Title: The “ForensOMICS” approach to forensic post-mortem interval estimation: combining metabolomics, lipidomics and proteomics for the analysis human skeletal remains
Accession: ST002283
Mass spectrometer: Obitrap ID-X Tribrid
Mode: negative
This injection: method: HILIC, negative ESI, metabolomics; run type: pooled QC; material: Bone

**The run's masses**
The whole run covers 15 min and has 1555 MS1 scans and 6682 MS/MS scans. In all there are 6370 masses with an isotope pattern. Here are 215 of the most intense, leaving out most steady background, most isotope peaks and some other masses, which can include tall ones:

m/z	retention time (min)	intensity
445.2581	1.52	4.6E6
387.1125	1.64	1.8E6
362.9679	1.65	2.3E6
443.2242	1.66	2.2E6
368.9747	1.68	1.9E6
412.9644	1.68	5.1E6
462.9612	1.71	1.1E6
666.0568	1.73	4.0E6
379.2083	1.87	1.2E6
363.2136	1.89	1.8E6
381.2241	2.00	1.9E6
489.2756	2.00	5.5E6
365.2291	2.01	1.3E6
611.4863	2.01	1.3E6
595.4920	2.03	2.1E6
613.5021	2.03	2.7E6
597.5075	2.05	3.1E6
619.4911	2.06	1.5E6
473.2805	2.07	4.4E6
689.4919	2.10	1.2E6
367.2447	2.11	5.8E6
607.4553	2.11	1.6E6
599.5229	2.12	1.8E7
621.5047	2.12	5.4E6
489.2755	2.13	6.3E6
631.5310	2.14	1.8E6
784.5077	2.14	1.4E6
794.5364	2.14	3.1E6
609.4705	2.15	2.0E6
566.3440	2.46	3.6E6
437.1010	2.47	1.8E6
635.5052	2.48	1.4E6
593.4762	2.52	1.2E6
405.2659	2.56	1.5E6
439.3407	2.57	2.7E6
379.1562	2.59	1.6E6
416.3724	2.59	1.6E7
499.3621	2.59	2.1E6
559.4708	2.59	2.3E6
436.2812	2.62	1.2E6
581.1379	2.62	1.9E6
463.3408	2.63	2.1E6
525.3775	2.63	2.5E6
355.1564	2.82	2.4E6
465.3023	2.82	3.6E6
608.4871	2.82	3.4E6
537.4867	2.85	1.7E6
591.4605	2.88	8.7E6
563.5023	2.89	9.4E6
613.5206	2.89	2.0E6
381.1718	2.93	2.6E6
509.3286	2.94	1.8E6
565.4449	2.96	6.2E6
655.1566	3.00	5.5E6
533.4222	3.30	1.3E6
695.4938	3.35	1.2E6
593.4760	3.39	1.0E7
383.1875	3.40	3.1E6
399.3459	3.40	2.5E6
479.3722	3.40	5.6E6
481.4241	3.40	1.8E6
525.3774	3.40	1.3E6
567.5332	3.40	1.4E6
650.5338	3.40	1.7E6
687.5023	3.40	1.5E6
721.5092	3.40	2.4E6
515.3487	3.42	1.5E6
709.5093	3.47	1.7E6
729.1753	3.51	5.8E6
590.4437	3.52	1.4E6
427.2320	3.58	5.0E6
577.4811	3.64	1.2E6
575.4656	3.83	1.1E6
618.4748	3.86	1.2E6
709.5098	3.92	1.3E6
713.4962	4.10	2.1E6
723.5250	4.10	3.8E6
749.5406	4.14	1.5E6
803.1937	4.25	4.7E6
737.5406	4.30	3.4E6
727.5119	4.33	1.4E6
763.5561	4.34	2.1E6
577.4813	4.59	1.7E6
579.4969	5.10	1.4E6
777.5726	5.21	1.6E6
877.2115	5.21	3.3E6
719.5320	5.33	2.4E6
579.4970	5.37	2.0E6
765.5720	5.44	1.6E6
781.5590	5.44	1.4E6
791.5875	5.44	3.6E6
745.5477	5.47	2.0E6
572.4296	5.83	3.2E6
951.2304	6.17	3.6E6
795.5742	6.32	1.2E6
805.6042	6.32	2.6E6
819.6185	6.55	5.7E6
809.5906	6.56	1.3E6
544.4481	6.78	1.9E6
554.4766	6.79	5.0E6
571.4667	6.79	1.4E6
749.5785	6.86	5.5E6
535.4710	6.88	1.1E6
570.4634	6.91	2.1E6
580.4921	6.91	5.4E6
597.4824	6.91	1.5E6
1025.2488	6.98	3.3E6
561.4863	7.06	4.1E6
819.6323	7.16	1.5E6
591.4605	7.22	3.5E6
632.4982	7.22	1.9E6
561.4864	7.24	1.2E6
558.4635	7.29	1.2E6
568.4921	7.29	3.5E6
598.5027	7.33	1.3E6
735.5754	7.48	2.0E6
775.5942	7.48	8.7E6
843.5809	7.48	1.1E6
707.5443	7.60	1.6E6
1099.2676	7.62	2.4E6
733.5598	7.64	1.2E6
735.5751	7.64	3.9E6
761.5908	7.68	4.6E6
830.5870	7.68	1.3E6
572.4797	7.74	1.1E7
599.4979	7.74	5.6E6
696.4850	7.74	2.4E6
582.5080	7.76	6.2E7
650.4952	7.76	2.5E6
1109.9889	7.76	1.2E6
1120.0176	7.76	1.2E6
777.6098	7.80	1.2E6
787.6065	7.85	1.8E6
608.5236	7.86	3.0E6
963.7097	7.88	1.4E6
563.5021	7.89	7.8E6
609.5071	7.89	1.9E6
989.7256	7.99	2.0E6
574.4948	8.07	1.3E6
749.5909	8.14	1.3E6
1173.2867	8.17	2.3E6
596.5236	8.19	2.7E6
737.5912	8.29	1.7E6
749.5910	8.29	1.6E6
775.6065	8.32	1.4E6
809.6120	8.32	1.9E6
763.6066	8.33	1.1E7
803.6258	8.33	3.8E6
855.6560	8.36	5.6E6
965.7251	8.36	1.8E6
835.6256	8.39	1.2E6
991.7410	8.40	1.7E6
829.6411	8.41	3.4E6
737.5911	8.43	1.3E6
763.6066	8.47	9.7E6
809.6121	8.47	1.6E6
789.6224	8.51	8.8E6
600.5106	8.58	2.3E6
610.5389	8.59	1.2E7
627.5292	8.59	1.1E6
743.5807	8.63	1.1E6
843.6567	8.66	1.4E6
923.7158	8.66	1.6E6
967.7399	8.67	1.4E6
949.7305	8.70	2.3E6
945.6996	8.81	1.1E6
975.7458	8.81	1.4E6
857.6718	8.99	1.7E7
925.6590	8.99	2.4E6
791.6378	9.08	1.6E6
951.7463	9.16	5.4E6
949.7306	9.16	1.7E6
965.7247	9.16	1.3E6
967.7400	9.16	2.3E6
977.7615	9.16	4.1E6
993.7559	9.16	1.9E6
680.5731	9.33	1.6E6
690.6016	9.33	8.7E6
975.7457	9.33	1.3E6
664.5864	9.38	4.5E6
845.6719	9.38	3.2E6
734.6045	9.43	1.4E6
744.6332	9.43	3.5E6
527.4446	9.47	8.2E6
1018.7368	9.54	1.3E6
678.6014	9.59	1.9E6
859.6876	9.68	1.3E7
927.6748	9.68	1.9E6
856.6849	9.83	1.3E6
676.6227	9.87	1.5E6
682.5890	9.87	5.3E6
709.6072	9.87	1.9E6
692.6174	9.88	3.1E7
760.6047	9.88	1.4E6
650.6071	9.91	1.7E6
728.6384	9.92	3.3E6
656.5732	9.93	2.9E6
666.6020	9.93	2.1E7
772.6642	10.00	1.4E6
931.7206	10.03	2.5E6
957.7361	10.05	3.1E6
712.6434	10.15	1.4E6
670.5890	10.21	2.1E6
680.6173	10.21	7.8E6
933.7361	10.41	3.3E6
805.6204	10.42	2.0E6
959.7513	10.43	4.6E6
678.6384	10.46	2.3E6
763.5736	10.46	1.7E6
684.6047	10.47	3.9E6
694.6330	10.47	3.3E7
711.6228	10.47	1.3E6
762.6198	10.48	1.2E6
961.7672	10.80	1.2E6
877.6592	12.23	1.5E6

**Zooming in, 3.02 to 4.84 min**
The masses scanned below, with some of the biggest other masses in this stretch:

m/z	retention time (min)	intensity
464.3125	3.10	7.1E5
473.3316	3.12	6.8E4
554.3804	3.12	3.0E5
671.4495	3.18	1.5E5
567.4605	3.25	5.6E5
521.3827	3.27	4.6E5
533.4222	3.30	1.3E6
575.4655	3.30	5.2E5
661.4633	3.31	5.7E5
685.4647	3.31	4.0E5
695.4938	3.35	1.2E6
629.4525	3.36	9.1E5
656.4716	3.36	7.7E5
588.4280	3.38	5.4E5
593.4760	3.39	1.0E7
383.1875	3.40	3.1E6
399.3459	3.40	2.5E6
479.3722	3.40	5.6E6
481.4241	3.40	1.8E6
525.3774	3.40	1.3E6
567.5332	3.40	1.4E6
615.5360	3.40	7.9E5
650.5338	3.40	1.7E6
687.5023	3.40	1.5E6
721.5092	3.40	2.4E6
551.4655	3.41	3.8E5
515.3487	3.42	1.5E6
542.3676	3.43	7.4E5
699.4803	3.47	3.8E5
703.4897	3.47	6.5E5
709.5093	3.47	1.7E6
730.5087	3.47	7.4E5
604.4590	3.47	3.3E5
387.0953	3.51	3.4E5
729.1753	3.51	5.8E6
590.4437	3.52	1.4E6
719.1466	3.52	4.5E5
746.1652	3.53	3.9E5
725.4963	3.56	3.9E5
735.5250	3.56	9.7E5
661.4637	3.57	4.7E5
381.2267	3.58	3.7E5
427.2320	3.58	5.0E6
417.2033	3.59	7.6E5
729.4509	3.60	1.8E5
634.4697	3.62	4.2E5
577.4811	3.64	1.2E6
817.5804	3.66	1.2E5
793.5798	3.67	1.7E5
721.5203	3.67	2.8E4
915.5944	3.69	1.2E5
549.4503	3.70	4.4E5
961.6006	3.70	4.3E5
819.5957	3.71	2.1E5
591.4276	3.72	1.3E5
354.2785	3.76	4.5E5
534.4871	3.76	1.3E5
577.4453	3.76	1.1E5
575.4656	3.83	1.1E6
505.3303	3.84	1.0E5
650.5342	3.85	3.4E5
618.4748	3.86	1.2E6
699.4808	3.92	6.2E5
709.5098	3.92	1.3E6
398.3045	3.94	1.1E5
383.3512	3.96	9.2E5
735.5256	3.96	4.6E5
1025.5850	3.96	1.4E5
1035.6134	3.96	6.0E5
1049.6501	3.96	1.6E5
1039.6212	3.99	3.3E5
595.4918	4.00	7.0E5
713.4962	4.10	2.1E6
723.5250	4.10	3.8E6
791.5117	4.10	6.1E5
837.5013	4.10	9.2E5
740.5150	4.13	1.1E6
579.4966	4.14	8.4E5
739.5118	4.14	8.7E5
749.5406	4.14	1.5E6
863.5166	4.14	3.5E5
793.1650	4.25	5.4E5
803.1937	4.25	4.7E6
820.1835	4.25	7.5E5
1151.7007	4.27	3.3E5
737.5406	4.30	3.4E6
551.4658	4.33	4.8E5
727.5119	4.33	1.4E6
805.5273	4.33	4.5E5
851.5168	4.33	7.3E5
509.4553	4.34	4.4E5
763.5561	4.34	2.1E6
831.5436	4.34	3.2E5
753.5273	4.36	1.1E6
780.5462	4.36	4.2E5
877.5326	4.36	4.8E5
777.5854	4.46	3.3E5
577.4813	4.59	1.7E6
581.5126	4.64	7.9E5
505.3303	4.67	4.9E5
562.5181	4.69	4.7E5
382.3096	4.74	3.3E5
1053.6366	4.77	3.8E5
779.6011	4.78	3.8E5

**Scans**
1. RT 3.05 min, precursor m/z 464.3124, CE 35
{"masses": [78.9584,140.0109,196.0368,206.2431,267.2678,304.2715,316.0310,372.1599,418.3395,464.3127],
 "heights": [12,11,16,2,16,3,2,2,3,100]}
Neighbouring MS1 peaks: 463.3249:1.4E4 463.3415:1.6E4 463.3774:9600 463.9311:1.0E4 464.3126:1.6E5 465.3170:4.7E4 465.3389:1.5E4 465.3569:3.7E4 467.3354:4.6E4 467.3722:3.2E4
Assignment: Ion formula C23H47NO6P-; adduct and structure open. (p = 1.00).
Fragment ions: 78.9584 = O3P-; 140.0109 = C2H7NO4P-; 196.0368 = C5H11NO5P-; 267.2678 = C18H35O-; 464.3127 = C23H47NO6P- precursor

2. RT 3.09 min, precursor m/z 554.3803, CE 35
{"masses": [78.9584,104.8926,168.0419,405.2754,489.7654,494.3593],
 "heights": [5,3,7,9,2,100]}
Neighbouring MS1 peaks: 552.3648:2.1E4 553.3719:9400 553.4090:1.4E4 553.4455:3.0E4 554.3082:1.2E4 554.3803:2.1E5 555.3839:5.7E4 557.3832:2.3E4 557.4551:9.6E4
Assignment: Tentatively the lipid LPC O-18:0 (C26H56NO6P, [M+HCOO]-). (p = 0.61).
Fragment ions: 78.9584 = O3P-; 168.0419 = C4H11NO4P-; 405.2754 = C21H42O5P-; 494.3593 = C25H53NO6P- loss of C2H4O2

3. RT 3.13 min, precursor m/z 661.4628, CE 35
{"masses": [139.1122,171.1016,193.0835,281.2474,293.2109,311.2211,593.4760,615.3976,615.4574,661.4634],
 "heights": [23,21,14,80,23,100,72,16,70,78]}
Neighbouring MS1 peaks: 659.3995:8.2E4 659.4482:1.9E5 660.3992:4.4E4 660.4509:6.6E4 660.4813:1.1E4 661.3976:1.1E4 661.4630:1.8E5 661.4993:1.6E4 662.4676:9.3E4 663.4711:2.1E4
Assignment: Best ion formula, uncertain: C37H66NaO8-. This ion alone may not settle the call. (p = 0.85).
Fragment ions: 139.1122 = C9H15O-; 171.1016 = C9H15O3-; 193.0835 = C9H14NaO3-; 615.4574 = C36H64NaO6- loss of CH2O2; 661.4634 = C37H66NaO8- precursor

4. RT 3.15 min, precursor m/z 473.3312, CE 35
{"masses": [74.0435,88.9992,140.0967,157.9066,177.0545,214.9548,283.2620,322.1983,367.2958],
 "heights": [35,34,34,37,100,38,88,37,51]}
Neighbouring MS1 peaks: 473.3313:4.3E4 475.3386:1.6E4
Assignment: Likely formula C29H46O5 ([M-H]-, ion C29H45O5-). (p = 0.86). Class: Prenol lipids. A better scan would help confirm this.
Fragment ions: 177.0545 = C10H9O3-; 283.2620 = C18H35O2-; 367.2958 = C26H39O-
Chance of each structure for C29H46O5 [M-H]-: Cc1c(C)c2c(c(C=O)c1O)CCC(C)(CCCC(C)CCCC(C)CCCC(C)C(=O)O)O2 (in silico) (13%); Cc1c(O)c(C=O)c(C)c2c1CCC(C)(CCCC(C)CCCC(C)CCCC(C)C(=O)O)O2 (in silico) (4%); not listed (83%)

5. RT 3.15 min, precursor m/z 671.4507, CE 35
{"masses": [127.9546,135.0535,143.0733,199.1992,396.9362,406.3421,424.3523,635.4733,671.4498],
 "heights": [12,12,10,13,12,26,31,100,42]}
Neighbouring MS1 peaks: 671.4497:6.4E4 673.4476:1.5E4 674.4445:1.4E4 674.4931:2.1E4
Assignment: Ion formula C38H62F3O6-; adduct and structure open. This ion alone may not settle the call. Much of the strong signal is not assigned to this ion.

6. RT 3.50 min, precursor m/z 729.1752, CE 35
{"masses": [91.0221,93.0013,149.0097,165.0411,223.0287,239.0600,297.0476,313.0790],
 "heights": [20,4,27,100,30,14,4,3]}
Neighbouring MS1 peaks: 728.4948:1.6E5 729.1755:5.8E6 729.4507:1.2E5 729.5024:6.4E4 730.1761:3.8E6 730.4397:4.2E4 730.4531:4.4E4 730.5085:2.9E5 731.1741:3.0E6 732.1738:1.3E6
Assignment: Unknown.

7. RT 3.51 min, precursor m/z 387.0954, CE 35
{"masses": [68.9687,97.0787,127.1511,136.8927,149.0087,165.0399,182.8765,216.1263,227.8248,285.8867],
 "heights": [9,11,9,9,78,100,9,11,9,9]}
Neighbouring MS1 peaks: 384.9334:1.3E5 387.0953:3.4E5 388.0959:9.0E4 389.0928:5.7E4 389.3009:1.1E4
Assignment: Candidate ion formulas, none certain: C13H25O9P2- 0.22.

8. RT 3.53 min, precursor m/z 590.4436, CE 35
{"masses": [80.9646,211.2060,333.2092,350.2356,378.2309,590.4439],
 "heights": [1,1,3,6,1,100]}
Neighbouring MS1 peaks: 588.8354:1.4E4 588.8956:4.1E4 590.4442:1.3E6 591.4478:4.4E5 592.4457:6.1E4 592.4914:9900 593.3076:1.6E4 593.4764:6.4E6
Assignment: Best ion formula, uncertain: C32H64NO6S-. (p = 0.66).
Fragment ions: 80.9646 = HO3S-; 211.2060 = C14H27O-; 333.2092 = C17H33O4S-; 350.2356 = C17H36NO4S-; 378.2309 = C18H36NO5S-; 590.4439 = C32H64NO6S- precursor
Chance of each structure for C32H65NO6S [M-H]-: CC(C)CCCCCCCCCCCC(O)C(CS(=O)(=O)O)NC(=O)C(O)CCCCCCCCCCC(C)C (15%); CCCCCCCCCCCCCCC(O)C(CS(=O)(=O)O)NC(=O)C(O)CCCCCCCCCCCCC (8%); not listed (77%)

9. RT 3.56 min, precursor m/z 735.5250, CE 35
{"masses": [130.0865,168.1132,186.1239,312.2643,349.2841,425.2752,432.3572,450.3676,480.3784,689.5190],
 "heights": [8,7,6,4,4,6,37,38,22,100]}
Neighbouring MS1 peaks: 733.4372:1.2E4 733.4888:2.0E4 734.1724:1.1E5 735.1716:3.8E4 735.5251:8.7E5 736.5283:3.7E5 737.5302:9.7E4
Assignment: Best ion formula, uncertain: C40H71N4O8-. (p = 0.67).
Fragment ions: 130.0865 = C6H12NO2-; 168.1132 = C8H14N3O-; 186.1239 = C8H16N3O2-; 425.2752 = C21H37N4O5-; 432.3572 = C26H46N3O2-; 450.3676 = C26H48N3O3-; 689.5190 = C39H69N4O6- loss of CH2O2

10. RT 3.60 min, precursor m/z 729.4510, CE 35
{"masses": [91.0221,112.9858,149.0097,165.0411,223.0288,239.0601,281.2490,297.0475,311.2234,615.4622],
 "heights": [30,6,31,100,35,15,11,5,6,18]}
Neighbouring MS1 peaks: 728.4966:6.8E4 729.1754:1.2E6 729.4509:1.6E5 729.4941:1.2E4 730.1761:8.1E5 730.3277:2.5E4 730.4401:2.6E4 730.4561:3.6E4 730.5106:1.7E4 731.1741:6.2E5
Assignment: Best ion formula, uncertain: C40H66NaO10-. This ion alone may not settle the call. (p = 0.82) The spectrum may be mixed.
Fragment ions: 112.9858 = C2H2NaO4-; 149.0097 = C4H5O6-; 165.0411 = C5H9O6-; 281.2490 = C18H33O2-; 311.2234 = C18H31O4-

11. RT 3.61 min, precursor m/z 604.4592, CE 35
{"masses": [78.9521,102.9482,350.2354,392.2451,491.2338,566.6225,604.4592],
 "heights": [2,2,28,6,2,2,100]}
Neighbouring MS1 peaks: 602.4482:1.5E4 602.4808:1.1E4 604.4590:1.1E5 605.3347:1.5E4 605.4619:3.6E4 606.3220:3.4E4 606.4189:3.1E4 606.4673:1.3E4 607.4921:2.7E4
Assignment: Candidate ion formulas, none certain: C36H62NO6- 0.55. Top candidate: [M-H]- of C36H63NO6. If C36H62NO6-: fragment formulas: 392.2451 C22H34NO5-, 350.2354 C20H32NO4-.

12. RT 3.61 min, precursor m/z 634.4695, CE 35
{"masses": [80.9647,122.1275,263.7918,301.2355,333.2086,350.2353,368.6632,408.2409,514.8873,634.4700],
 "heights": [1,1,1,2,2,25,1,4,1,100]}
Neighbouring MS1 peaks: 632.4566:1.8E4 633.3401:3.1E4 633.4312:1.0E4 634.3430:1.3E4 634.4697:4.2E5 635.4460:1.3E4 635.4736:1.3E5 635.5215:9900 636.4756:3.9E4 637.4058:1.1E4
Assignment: Best ion formula, uncertain: C34H68NO7S-. (p = 0.65). Class: Fatty Acyls.
Fragment ions: 301.2355 = C17H33O4-; 350.2353 = C17H36NO4S-; 408.2409 = C19H38NO6S-; 634.4700 = C34H68NO7S- precursor

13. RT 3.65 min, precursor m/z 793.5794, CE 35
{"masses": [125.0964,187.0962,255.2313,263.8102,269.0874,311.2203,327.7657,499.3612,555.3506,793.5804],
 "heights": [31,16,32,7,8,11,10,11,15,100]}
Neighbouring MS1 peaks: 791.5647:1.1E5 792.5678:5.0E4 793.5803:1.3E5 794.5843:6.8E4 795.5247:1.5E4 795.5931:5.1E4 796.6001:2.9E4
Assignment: Best ion formula, uncertain: C46H81O10-.
Fragment ions: 125.0964 = C8H13O-; 187.0962 = C9H15O4-; 255.2313 = C16H31O2-; 269.0874 = C9H17O9-; 311.2203 = C18H31O4-; 499.3612 = C28H51O7-; 555.3506 = C30H51O9-; 793.5804 = C46H81O10- precursor

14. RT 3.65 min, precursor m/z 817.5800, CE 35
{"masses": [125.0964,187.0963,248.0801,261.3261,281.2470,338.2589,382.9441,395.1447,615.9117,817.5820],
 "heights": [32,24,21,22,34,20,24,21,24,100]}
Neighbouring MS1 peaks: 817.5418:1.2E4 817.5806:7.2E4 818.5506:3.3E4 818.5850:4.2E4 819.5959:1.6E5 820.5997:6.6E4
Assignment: Ion formula C48H81O10-; adduct and structure open. A better scan would help confirm this.

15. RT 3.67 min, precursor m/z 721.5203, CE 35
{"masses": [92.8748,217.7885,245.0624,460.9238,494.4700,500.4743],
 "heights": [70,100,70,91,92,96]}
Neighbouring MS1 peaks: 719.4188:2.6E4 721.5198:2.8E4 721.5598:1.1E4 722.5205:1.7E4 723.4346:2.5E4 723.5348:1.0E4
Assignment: Best ion formula, uncertain: C42H73O9-. A better scan would help confirm this. Much of the strong signal is not assigned to this ion.

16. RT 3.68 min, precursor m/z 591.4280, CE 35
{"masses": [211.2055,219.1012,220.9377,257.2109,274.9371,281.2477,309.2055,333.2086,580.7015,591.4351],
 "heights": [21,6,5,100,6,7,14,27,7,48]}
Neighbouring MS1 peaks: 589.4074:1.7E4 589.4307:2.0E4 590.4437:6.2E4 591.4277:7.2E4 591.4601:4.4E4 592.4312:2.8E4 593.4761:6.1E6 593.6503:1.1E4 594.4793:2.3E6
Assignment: Candidate ion formulas, none certain: C35H59O7- 0.51. Top candidate: [M-H]- of C35H60O7. If C35H59O7-: assigned product ions: 333.2086 C20H29O4-, 309.2055 C18H29O4-, 281.2477 C18H33O2-, 257.2109 C15H29O3-, 219.1012 C13H15O3-, 211.2055 C14H27O-.

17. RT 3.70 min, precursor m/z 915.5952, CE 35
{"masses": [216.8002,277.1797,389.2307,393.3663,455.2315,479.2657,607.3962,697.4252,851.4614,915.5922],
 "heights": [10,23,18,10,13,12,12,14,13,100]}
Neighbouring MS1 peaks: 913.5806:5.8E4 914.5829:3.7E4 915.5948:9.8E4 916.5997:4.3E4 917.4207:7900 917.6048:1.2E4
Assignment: Best ion formula, uncertain: C56H83O10-. This ion alone may not settle the call. (p = 0.73).
Fragment ions: 277.1797 = C17H25O3-; 389.2307 = C23H33O5-; 479.2657 = C26H39O8-; 607.3962 = C38H55O6-; 697.4252 = C41H61O9-; 915.5922 = C56H83O10- precursor

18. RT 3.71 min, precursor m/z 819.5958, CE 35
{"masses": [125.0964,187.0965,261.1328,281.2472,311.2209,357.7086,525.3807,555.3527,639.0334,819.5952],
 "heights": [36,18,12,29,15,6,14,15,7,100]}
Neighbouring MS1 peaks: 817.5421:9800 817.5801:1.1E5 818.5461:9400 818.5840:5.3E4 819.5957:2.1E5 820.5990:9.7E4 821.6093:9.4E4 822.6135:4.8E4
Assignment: Best ion formula, uncertain: C48H83O10-.
Fragment ions: 125.0964 = C8H13O-; 187.0965 = C9H15O4-; 261.1328 = C12H21O6-; 281.2472 = C18H33O2-; 311.2209 = C18H31O4-; 525.3807 = C30H53O7-; 555.3527 = C30H51O9-; 819.5952 = C48H83O10- precursor

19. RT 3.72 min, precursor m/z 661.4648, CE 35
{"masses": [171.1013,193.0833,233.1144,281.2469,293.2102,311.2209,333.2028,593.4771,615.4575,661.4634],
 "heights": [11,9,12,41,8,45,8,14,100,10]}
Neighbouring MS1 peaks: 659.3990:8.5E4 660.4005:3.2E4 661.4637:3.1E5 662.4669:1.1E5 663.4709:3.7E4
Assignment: Best ion formula, uncertain: C37H66NaO8-. This ion alone may not settle the call. (p = 0.65).
Fragment ions: 171.1013 = C9H15O3-; 193.0833 = C9H14NaO3-; 233.1144 = C12H18NaO3-; 615.4575 = C36H64NaO6- loss of CH2O2; 661.4634 = C37H66NaO8- precursor

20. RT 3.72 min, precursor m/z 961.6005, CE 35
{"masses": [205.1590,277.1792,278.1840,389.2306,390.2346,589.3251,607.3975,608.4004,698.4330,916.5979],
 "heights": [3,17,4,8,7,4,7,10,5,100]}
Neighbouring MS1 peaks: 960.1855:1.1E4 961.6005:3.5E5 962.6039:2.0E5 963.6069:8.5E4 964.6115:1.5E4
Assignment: Best ion formula, uncertain: C57H85O12-. (p = 0.75).
Fragment ions: 277.1792 = C17H25O3-; 389.2306 = C23H33O5-; 607.3975 = C38H55O6-

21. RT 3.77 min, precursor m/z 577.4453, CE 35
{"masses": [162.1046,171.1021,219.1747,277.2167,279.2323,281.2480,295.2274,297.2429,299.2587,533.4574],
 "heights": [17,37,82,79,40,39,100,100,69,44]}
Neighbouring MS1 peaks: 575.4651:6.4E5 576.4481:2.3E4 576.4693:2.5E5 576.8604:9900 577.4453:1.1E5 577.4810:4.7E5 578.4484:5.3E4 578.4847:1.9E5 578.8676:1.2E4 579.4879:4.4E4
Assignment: Candidate ion formulas, none certain: C35H61O6- 0.85. Top candidate: [M-H]- of C35H62O6. If C35H61O6-: assigned product ions: 533.4574 C34H61O4-, 299.2587 C18H35O3-, 297.2429 C18H33O3-, 295.2274 C18H31O3-, 281.2480 C18H33O2-, 279.2323 C18H31O2-, 277.2167 C18H29O2-, 219.1747 C15H23O-, 171.1021 C9H15O3-. Mass differences fit CO2 to 533.4574. The spectrum may be mixed.

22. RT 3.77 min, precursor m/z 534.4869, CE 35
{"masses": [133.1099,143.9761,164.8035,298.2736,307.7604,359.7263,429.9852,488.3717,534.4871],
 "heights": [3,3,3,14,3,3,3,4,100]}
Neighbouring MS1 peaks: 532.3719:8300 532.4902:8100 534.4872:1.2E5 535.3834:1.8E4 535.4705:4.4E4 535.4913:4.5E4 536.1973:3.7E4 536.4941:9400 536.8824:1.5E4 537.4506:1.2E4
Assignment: Best ion formula, uncertain: C34H64NO3-. A better scan would help confirm this.

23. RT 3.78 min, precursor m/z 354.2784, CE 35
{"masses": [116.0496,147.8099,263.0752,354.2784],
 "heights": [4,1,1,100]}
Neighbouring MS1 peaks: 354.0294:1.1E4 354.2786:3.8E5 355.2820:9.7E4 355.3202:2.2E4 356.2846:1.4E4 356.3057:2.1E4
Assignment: Likely formula C24H37NO ([M-H]-, ion C24H36NO-). A better scan would help confirm this. (p = 0.88).
Fragment ions: 116.0496 = C8H6N-; 354.2784 = C24H36NO- precursor

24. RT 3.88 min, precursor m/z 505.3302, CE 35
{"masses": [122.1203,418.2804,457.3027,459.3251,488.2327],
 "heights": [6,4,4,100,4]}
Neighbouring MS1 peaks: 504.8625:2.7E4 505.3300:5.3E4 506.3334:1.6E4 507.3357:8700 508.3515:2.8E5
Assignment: Best ion formula, uncertain: C33H45O4-. A better scan would help confirm this. (p = 0.71).
Fragment ions: 459.3251 = C32H43O2- loss of CH2O2

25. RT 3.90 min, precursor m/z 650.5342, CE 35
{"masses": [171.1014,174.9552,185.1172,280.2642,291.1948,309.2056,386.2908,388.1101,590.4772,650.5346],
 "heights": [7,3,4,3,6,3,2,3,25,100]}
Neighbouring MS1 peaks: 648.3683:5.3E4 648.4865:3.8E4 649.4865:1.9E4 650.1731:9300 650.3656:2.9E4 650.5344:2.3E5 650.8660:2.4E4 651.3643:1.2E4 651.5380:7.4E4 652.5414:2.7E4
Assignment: Best ion formula, uncertain: C39H72NO6-. (p = 0.54).
Fragment ions: 171.1014 = C9H15O3-; 185.1172 = C10H17O3-; 280.2642 = C18H34NO-; 291.1948 = C18H27O3-; 309.2056 = C18H29O4-; 386.2908 = C21H40NO5-; 590.4772 = C36H64NO5- loss of C3H8O; 650.5346 = C39H72NO6- precursor

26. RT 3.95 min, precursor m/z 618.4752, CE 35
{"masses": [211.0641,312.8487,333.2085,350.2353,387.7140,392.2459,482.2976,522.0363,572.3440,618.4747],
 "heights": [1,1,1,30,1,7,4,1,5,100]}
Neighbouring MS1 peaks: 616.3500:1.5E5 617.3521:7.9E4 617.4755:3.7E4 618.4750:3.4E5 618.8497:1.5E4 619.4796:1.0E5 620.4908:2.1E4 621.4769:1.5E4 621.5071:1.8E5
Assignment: Likely formula C34H69NO6S ([M-H]-, ion C34H68NO6S-). (p = 0.73). Class: Fatty Acyls. A better scan would help confirm this.
Fragment ions: 350.2353 = C17H36NO4S-; 392.2459 = C19H38NO5S-; 618.4747 = C34H68NO6S- precursor
Chance of each structure for C34H69NO6S [M-H]-: Sulfobacin A, CC(C)CCCCCCCCCCCC(O)CC(=O)NC(CS(=O)(=O)O)C(O)CCCCCCCCCCCC(C)C (35%); not listed (65%)

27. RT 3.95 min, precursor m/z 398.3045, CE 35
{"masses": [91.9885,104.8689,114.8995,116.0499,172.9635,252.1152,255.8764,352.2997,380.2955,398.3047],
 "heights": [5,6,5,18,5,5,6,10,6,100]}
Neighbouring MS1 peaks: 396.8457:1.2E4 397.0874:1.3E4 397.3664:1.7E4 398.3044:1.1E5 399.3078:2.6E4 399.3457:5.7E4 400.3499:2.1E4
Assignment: Mass differences fit H2O to 380.2955, CH2O2 to 352.2997.

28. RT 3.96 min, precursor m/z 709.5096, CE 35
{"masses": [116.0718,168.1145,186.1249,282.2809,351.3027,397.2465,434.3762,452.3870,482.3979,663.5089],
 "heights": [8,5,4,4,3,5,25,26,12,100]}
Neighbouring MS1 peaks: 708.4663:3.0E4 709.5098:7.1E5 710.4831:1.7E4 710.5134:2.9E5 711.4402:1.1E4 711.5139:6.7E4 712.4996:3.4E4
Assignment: Candidate ion formulas, none certain: C38H69N4O8- 0.11.

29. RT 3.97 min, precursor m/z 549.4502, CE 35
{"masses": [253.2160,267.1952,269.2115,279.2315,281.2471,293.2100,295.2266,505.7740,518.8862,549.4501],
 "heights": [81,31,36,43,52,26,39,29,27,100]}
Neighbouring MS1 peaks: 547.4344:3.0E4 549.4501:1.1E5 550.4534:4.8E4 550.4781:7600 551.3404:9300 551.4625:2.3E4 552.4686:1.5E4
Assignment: Best ion formula, uncertain: C34H61O5-. (p = 0.77).
Fragment ions: 253.2160 = C16H29O2-; 267.1952 = C16H27O3-; 269.2115 = C16H29O3-; 279.2315 = C18H31O2-; 281.2471 = C18H33O2-; 293.2100 = C18H29O3-; 295.2266 = C18H31O3-; 549.4501 = C34H61O5- precursor

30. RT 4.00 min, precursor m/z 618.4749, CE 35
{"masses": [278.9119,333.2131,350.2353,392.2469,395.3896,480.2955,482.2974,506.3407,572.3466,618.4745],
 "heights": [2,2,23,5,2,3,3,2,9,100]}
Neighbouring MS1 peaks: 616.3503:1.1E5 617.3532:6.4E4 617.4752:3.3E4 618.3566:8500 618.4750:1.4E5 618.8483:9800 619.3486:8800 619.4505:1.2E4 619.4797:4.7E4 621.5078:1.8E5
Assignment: Best ion formula, uncertain: C34H68NO6S-. (p = 0.76). Class: Fatty Acyls. A better scan would help confirm this.
Fragment ions: 350.2353 = C17H36NO4S-; 392.2469 = C19H38NO5S-; 395.3896 = C26H51O2-; 618.4745 = C34H68NO6S- precursor

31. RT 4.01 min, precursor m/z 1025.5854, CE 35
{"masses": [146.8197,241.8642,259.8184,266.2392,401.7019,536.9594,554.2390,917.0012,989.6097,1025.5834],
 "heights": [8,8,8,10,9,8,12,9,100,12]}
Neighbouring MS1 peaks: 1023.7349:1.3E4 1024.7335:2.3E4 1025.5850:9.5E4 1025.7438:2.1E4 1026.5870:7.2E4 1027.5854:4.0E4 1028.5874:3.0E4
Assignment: Mass differences fit HCl to 989.6097.

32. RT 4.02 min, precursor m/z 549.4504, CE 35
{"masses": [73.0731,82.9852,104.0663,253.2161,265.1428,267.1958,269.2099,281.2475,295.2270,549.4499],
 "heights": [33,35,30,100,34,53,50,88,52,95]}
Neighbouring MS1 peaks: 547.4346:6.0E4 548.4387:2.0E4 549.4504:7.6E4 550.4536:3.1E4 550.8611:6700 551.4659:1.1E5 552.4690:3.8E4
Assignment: Best ion formula, uncertain: C34H61O5-. (p = 0.84).
Fragment ions: 253.2161 = C16H29O2-; 265.1428 = C15H21O4-; 267.1958 = C16H27O3-; 269.2099 = C16H29O3-; 281.2475 = C18H33O2-; 295.2270 = C18H31O3-; 549.4499 = C34H61O5- precursor

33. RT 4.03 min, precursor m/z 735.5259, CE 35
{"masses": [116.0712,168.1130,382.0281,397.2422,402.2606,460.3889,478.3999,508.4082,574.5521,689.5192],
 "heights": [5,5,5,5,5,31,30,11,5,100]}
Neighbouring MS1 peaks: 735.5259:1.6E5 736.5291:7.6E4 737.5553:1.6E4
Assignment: Candidate ion formulas, none certain: C40H71N4O8- 0.25. Mass differences fit CH2O2 to 689.5192.

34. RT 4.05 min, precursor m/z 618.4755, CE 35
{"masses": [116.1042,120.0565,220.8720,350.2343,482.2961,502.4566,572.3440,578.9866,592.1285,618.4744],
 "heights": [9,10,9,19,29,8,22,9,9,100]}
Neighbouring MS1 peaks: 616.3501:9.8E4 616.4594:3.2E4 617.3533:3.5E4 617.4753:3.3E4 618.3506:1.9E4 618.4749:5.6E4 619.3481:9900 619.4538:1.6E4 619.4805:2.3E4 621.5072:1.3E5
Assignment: Best ion formula, uncertain: C34H68NO6S-. A better scan would help confirm this.

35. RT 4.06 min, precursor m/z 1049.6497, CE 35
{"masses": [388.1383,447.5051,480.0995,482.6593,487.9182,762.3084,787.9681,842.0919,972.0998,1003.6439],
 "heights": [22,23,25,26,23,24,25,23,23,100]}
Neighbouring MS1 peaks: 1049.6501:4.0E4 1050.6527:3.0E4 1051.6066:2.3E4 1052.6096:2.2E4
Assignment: Mass differences fit CH2O2 to 1003.6439.

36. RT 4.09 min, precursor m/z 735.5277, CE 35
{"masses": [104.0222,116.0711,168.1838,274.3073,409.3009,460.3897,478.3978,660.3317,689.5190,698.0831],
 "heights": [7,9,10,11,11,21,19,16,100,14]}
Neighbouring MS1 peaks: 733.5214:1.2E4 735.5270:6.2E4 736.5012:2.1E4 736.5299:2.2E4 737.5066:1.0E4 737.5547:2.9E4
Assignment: Candidate ion formulas, none certain: C40H71N4O8- 0.08. Mass differences fit CH2O2 to 689.5190.

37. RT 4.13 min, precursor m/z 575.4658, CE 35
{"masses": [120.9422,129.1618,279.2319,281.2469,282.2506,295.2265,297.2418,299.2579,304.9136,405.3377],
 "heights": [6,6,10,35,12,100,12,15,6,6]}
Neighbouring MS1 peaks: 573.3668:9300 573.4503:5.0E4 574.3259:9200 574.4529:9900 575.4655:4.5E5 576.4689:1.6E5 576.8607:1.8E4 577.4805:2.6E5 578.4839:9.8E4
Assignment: Likely formula C36H64O5 ([M-H]-, ion C36H63O5-). A better scan would help confirm this. (p = 0.79).
Fragment ions: 279.2319 = C18H31O2-; 281.2469 = C18H33O2-; 295.2265 = C18H31O3-; 297.2418 = C18H33O3-; 299.2579 = C18H35O3-; 405.3377 = C26H45O3-
Chance of each structure for C36H64O5 [M-H]-: CCCCCCCCC=CCCCCCCCC(=O)OC(C=CC1OC1CCCCCCCC(=O)O)CCCCC (in silico) (6%); 13-[(Z)-octadec-9-enoyl]oxy-12-oxooctadec-9-enoic acid, CCCCCCCCC=CCCCCCCCC(=O)OC(CCCCC)C(=O)CC=CCCCCCCCC(=O)O (5%); not listed (89%)

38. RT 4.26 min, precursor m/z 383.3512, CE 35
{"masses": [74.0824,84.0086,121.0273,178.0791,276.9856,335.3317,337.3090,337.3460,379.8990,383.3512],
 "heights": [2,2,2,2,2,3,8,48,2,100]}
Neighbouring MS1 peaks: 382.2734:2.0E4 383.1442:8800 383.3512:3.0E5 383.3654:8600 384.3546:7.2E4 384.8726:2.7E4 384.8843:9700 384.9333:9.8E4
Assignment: Best ion formula, uncertain: C24H47O3-. (p = 0.66).
Fragment ions: 335.3317 = C23H43O- loss of CH4O2; 337.3090 = C22H41O2- loss of C2H6O; 337.3460 = C23H45O- loss of CH2O2; 383.3512 = C24H47O3- precursor

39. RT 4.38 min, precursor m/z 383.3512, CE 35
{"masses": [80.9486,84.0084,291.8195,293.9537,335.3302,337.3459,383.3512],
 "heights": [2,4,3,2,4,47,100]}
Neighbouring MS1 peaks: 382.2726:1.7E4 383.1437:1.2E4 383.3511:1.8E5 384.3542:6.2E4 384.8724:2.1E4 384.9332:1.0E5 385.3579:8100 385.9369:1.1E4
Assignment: Ion formula C24H47O3-; adduct and structure open. (p = 0.99). Class: Fatty Acyls.
Fragment ions: 335.3302 = C23H43O- loss of CH4O2; 337.3459 = C23H45O- loss of CH2O2; 383.3512 = C24H47O3- precursor

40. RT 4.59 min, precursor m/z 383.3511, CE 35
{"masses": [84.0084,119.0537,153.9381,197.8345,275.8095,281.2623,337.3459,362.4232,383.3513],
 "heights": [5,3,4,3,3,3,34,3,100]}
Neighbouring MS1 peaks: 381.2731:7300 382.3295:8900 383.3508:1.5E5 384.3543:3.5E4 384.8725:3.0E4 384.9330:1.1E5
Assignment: Best ion formula, uncertain: C24H47O3-. (p = 0.65).
Fragment ions: 337.3459 = C23H45O- loss of CH2O2; 383.3513 = C24H47O3- precursor

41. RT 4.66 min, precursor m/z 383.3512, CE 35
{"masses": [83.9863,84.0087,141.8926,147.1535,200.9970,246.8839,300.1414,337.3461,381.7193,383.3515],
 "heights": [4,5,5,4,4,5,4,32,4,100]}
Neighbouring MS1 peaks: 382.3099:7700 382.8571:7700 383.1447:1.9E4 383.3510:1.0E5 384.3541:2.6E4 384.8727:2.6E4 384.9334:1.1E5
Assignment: Ion formula C24H47O3-; adduct and structure open. A better scan would help confirm this.

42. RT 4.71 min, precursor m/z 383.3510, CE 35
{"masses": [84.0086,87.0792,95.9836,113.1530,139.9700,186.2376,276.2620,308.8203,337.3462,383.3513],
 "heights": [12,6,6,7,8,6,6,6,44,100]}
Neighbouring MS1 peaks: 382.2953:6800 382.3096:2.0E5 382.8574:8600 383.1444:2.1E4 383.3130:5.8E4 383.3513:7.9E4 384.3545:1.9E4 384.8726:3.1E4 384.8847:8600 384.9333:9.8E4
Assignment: Ion formula C24H47O3-; adduct and structure open. A better scan would help confirm this. The spectrum may be mixed.

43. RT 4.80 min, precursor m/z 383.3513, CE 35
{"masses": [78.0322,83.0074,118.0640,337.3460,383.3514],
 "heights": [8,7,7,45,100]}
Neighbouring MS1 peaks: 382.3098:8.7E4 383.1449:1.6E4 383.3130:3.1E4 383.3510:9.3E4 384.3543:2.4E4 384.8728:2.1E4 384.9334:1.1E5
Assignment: Best ion formula, uncertain: C24H47O3-. (p = 0.72).
Fragment ions: 337.3460 = C23H45O- loss of CH2O2; 383.3514 = C24H47O3- precursor

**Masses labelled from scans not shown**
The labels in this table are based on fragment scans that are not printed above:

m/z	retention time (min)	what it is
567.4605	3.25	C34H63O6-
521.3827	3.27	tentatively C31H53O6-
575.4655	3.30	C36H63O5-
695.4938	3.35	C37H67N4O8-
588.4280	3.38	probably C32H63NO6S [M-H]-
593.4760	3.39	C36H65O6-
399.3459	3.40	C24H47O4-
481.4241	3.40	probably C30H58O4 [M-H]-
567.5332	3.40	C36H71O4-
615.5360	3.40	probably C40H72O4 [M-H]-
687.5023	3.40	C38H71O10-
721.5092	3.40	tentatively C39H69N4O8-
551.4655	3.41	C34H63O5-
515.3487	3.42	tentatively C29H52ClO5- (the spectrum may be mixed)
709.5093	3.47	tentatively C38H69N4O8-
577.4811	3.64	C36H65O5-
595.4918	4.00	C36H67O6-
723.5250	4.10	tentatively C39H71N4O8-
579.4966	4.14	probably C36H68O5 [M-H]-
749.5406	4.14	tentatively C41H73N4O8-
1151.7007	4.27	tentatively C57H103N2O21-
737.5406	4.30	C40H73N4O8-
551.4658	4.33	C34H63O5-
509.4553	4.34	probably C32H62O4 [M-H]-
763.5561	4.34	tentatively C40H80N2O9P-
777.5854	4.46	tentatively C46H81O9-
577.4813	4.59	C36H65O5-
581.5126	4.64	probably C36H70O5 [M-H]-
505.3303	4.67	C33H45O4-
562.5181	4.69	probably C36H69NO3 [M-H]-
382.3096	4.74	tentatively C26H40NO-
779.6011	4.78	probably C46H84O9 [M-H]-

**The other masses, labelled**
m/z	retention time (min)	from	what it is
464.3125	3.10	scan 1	C23H47NO6P-
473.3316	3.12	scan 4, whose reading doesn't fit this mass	unlabelled
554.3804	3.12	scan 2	tentatively LPC O-18:0, C26H56NO6P [M+HCOO]-
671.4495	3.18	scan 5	probably C38H62F3O6- (the spectrum may be mixed)
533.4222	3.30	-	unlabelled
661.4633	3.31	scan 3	tentatively C37H66NaO8-
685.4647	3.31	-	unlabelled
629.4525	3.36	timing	probably [M+Cl]- of the molecule that gives 593.4760 (C36H66O6)
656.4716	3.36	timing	probably [M+NO3]- of the molecule that gives 593.4760 (C36H66O6)
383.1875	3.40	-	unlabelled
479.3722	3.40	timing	probably [M-H]- of the molecule that gives 515.3487 (tentatively C29H52O5)
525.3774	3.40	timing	probably [M+HCOO]- of the molecule that gives 515.3487 (tentatively C29H52O5)
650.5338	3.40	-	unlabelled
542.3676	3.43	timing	probably [M+NO3]- of the molecule that gives 515.3487 (tentatively C29H52O5)
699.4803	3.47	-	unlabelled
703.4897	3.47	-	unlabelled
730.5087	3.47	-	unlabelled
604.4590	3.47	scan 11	unlabelled
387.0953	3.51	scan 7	unlabelled
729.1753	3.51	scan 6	unlabelled
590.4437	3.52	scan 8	tentatively C32H64NO6S-
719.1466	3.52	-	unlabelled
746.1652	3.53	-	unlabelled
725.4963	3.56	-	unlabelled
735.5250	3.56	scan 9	tentatively C40H71N4O8-
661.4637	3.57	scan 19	tentatively C37H66NaO8-
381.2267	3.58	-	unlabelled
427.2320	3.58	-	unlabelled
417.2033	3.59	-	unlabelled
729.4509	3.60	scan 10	tentatively C40H66NaO10- (the spectrum may be mixed)
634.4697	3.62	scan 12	tentatively C34H68NO7S-
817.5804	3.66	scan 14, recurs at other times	probably C48H81O10- (perhaps background, or a peak's tail)
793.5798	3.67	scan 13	tentatively C46H81O10-
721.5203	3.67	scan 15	tentatively C42H73O9- (the spectrum may be mixed)
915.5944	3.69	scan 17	tentatively C56H83O10-
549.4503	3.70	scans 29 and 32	tentatively C34H61O5-
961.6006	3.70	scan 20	tentatively C57H85O12-
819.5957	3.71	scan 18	tentatively C48H83O10-
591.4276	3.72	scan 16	unlabelled
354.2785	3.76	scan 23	probably C24H37NO [M-H]-
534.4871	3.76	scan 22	tentatively C34H64NO3-
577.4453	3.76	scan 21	unlabelled
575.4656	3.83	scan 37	probably C36H64O5 [M-H]-
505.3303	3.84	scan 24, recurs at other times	tentatively C33H45O4- (perhaps background, or a peak's tail)
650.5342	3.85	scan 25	tentatively C39H72NO6-
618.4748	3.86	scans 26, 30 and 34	probably C34H69NO6S [M-H]-
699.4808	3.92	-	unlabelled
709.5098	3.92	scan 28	unlabelled
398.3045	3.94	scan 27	unlabelled
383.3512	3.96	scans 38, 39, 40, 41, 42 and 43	tentatively C24H47O3-
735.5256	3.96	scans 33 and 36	unlabelled
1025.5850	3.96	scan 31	unlabelled
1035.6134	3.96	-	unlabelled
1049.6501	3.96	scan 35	unlabelled
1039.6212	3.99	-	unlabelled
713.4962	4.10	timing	probably [M+Cl]- of the molecule that gives 723.5250 (tentatively C38H70N4O6)
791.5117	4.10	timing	probably [M+HCOO+HCOONa]- of the molecule that gives 723.5250 (tentatively C38H70N4O6)
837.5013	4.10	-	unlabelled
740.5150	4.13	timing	probably [M+NO3]- of the molecule that gives 723.5250 (tentatively C38H70N4O6)
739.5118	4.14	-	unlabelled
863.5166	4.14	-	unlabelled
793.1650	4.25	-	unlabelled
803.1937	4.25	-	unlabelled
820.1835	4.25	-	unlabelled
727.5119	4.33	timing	probably [M+Cl]- of the molecule that gives 737.5406 (C39H72N4O6)
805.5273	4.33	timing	probably [M+HCOO+HCOONa]- of the molecule that gives 737.5406 (C39H72N4O6)
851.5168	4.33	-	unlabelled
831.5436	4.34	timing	probably [M+HCOO+HCOONa]- of the molecule that gives 763.5561 (tentatively C39H79N2O7P)
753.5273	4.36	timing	probably [M+Cl]- of the molecule that gives 763.5561 (tentatively C39H79N2O7P)
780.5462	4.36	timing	probably [M+NO3]- of the molecule that gives 763.5561 (tentatively C39H79N2O7P)
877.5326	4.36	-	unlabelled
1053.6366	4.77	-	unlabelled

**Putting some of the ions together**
- At 3.39 min, 3 masses probably come from one molecule, C36H66O6: 593.4760 [M-H]-, 629.4525 [M+Cl]- and 656.4716 [M+NO3]-.
- At 3.42 min, 4 masses probably come from one molecule, C29H52O5: 515.3487 [M+Cl]-, 479.3722 [M-H]-, 525.3774 [M+HCOO]- and 542.3676 [M+NO3]-.
- At 4.10 min, 4 masses probably come from one molecule, C38H70N4O6: 723.5250 [M+HCOO]-, 713.4962 [M+Cl]-, 740.5150 [M+NO3]- and 791.5117 [M+HCOO+HCOONa]-.
- At 4.30 min, 3 masses probably come from one molecule, C39H72N4O6: 737.5406 [M+HCOO]-, 727.5119 [M+Cl]- and 805.5273 [M+HCOO+HCOONa]-.
- At 4.34 min, 4 masses probably come from one molecule, C39H79N2O7P: 763.5561 [M+HCOO]-, 753.5273 [M+Cl]-, 780.5462 [M+NO3]- and 831.5436 [M+HCOO+HCOONa]-.